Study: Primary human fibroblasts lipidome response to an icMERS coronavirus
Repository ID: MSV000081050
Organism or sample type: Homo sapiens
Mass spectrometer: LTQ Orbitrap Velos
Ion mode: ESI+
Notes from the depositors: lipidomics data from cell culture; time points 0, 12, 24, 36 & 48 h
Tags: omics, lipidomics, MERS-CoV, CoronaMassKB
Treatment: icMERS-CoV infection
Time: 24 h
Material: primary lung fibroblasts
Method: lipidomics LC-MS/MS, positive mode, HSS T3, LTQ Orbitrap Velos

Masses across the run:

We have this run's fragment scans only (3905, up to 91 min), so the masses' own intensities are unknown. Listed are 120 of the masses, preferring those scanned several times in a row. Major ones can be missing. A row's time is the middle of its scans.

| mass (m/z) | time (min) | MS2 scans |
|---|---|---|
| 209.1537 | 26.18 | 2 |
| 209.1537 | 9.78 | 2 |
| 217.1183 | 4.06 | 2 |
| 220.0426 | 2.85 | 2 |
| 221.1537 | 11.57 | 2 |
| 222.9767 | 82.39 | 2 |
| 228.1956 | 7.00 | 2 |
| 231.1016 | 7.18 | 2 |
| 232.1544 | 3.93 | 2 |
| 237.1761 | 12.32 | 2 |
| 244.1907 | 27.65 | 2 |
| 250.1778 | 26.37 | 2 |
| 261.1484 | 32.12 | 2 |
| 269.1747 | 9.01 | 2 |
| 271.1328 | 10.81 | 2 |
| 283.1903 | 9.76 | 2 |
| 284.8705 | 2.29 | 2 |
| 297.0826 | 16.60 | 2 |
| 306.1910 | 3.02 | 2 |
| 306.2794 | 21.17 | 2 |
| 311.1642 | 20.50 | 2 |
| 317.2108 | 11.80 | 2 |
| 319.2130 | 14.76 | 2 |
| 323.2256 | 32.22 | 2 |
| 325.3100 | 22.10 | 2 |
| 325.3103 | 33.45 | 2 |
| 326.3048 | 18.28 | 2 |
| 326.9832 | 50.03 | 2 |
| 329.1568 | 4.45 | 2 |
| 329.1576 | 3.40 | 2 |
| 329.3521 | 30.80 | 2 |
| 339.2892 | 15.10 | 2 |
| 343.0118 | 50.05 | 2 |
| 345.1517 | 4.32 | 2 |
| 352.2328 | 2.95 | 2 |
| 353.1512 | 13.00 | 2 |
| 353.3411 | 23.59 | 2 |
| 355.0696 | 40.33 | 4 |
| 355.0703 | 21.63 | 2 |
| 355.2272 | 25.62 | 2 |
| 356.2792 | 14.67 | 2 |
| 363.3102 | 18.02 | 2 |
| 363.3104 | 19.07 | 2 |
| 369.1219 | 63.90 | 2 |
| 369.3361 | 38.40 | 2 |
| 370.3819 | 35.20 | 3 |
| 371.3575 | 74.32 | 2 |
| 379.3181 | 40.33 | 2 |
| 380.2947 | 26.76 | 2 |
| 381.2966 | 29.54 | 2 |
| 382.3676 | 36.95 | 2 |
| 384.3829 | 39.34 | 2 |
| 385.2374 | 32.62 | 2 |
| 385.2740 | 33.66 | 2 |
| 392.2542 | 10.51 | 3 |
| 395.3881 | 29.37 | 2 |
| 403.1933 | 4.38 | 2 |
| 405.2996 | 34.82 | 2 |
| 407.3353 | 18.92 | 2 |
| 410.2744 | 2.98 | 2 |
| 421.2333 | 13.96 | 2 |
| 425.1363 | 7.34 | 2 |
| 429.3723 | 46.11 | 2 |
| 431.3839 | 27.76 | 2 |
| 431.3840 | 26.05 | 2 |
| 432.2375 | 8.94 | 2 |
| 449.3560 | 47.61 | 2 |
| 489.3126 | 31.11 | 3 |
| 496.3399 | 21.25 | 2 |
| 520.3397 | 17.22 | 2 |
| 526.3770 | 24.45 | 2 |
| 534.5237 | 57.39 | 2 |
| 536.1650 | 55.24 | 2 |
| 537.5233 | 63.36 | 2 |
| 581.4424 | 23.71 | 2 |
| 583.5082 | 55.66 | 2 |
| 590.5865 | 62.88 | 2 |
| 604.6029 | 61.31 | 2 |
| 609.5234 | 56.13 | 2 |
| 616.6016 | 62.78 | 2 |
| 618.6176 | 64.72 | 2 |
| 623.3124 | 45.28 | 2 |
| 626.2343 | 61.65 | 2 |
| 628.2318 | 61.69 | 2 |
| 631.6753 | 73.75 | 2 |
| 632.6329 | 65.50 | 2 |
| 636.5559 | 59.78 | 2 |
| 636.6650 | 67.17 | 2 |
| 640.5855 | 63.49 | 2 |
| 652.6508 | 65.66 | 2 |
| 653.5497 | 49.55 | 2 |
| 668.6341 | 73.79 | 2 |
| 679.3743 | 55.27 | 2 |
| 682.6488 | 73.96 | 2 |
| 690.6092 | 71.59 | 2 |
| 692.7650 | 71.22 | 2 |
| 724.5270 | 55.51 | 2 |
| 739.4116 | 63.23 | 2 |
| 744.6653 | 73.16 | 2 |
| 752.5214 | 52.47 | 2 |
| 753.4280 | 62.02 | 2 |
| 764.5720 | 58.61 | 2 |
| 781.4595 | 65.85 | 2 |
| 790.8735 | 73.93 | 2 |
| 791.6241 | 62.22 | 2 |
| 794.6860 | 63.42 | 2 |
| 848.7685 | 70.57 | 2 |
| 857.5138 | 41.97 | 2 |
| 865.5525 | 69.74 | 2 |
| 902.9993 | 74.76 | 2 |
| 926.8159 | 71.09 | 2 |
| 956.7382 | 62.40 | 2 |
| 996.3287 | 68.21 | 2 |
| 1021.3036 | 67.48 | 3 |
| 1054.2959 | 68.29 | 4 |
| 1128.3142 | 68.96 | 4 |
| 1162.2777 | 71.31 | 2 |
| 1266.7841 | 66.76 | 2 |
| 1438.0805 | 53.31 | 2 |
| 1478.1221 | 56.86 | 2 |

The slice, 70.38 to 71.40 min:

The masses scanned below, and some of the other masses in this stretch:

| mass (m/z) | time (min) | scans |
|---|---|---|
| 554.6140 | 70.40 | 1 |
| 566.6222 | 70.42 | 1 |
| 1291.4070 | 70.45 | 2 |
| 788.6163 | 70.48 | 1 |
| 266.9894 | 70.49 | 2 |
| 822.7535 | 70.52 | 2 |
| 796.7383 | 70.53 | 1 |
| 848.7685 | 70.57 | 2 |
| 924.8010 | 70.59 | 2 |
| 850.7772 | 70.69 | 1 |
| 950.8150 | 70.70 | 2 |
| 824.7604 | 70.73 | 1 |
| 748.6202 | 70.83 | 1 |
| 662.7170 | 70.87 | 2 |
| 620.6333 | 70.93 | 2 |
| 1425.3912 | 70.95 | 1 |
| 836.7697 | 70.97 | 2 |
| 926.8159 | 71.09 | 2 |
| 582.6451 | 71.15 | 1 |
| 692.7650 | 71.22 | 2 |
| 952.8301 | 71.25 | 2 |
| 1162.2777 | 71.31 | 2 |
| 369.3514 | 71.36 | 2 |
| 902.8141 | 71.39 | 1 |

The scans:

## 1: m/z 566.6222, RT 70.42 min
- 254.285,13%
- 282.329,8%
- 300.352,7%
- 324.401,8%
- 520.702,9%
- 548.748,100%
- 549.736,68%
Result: Likely inorganic or metal-containing ion.

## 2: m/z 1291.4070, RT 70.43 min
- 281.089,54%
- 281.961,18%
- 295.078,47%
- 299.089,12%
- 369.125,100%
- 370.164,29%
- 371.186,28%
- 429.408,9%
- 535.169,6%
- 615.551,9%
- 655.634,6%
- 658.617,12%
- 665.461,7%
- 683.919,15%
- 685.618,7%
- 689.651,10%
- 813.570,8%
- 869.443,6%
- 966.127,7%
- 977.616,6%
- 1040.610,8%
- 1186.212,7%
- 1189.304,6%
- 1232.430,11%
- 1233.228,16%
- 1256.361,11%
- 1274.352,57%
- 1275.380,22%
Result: Likely siloxane background ion. A better scan would help confirm this.

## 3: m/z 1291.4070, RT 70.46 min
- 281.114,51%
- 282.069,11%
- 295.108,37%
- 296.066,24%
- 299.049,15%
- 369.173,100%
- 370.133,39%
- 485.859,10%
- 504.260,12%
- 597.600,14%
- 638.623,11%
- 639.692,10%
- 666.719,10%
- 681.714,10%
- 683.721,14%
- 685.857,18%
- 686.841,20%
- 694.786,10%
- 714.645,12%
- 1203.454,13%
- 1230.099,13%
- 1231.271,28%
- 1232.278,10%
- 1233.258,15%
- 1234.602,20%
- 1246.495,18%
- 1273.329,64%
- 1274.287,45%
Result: Likely siloxane background ion. A better scan would help confirm this.

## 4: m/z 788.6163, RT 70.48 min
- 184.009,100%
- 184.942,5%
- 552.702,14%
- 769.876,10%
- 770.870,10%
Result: Ion formula probably C44H87NO8P+.

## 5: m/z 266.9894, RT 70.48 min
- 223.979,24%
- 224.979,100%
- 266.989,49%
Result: Likely inorganic or metal-containing ion.

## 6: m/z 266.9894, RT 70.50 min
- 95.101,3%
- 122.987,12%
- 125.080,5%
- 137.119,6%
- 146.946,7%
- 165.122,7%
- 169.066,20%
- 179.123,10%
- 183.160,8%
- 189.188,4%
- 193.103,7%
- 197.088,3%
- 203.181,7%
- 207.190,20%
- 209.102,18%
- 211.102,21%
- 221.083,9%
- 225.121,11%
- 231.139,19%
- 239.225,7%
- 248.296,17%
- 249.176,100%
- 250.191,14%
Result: Likely inorganic or metal-containing ion. A better scan would help confirm this.

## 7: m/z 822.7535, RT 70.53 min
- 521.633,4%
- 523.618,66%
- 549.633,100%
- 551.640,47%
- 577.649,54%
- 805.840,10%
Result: Ion formula C51H100NO6+; adduct and structure open. A better scan would help confirm this.

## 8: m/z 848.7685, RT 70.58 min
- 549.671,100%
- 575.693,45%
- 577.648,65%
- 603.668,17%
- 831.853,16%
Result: Ion formula probably C53H102NO6+. A better scan would help confirm this.

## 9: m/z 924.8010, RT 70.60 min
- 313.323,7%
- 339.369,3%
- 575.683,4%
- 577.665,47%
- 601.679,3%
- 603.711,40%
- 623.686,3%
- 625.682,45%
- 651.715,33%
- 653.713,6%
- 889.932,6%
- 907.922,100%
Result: Ion formula probably C59H106NO6+.

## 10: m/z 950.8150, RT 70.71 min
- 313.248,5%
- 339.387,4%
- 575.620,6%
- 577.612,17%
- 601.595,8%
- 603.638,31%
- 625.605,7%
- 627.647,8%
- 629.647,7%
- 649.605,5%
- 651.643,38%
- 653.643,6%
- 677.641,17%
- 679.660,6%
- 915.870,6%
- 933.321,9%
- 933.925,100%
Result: Ion formula probably C61H108NO6+.

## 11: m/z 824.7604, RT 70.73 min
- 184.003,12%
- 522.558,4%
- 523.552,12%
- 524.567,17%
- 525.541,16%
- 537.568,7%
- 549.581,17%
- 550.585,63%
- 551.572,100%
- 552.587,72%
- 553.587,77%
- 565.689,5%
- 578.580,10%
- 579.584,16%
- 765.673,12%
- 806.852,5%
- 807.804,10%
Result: Ion formula probably C51H100NO6+. What was isolated is the M+2 isotope of that ion.

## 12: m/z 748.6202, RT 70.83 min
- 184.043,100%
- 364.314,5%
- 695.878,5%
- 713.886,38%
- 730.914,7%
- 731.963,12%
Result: Ion formula probably C42H87NO7P+.

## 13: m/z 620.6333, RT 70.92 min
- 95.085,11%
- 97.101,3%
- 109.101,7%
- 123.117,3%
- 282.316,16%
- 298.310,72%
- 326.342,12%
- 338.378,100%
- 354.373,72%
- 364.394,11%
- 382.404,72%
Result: Ion formula C41H82NO2+; adduct and structure open.
Fragment ions:
95.085 = C7H11+
109.101 = C8H13+
282.316 = C19H40N+
298.310 = C19H40NO+
326.342 = C21H44NO+
338.378 = C23H48N+
354.373 = C23H48NO+
364.394 = C25H50N+
382.404 = C25H52NO+

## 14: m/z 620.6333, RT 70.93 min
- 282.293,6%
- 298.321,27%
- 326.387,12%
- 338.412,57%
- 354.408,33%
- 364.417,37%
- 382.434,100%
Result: Ion formula C41H82NO2+; adduct and structure open. A better scan would help confirm this. Some main peaks are unassigned, so the spectrum may be mixed.

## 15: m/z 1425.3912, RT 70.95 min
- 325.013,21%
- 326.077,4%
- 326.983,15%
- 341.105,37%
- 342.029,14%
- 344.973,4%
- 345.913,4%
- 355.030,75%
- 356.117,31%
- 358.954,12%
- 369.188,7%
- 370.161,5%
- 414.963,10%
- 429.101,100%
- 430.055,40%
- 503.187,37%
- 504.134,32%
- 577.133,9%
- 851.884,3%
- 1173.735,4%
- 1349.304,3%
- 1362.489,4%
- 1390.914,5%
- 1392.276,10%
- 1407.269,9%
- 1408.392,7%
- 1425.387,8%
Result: Likely siloxane background ion. A better scan would help confirm this.

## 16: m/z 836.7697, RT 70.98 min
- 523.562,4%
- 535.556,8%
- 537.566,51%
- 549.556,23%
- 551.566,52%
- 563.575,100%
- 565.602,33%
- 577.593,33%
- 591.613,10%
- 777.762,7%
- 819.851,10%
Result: Ion formula C52H102NO6+; adduct and structure open. A better scan would help confirm this.

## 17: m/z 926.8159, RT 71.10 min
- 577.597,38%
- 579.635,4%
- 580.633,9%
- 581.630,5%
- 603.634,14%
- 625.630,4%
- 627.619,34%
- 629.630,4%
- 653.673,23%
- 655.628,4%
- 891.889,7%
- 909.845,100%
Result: Ion formula probably C59H108NO6+.

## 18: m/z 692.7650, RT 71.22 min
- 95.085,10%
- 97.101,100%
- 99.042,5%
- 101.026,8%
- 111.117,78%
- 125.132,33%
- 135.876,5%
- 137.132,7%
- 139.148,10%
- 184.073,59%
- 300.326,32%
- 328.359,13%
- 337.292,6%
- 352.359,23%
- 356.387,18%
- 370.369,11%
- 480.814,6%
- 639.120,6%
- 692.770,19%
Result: Small ions: 139.148 C10H19+, 137.132 C10H17+, 125.132 C9H17+, 111.117 C8H15+, 97.101 C7H13+, 95.085 C7H11+.

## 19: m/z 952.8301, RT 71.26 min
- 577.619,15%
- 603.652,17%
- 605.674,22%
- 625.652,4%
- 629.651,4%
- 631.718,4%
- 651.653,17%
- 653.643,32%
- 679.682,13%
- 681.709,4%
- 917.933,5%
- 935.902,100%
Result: Ion formula C61H110NO6+; adduct and structure open. A better scan would help confirm this.

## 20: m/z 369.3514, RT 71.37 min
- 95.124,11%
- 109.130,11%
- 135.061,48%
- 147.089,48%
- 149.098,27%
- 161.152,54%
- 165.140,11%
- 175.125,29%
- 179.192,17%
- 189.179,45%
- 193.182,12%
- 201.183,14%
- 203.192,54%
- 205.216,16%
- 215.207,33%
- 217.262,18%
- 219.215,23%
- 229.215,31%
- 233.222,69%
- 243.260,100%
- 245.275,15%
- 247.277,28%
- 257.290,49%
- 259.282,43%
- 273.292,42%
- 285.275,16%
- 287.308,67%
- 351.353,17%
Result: Ion formula C27H45+; adduct and structure open. A better scan would help confirm this. Some main peaks are unassigned, so the spectrum may be mixed.

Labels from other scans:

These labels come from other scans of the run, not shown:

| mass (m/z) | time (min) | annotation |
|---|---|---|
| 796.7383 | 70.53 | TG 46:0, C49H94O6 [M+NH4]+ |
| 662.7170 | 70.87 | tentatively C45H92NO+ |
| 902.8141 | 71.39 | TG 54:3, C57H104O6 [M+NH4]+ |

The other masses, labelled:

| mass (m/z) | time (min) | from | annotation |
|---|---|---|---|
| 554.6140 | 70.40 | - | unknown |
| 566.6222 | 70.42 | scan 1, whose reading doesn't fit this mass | unknown |
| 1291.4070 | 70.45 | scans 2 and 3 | probably a siloxane background ion |
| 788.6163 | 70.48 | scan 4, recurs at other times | tentatively C44H87NO8P+ (perhaps background, or a peak's tail) |
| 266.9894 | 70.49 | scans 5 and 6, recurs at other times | probably an inorganic or metal-containing ion (perhaps background, or a peak's tail) |
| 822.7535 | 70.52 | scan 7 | probably C51H100NO6+ |
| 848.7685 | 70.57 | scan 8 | tentatively C53H102NO6+ |
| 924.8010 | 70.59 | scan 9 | tentatively C59H106NO6+ |
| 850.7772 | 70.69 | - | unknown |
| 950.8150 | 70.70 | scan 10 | tentatively C61H108NO6+ |
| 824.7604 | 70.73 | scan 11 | perhaps an isotope peak of C51H100NO6+ |
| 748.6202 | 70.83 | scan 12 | tentatively C42H87NO7P+ |
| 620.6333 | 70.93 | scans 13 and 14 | C41H82NO2+ |
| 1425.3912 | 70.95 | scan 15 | probably a siloxane background ion |
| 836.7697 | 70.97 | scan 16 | probably C52H102NO6+ |
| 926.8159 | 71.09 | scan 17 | tentatively C59H108NO6+ |
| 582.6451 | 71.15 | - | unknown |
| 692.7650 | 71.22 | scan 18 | unknown |
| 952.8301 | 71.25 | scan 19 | probably C61H110NO6+ |
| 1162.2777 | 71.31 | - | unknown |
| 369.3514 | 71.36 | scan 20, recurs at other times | probably C27H45+ (the spectrum may be mixed) (perhaps background, or a peak's tail) |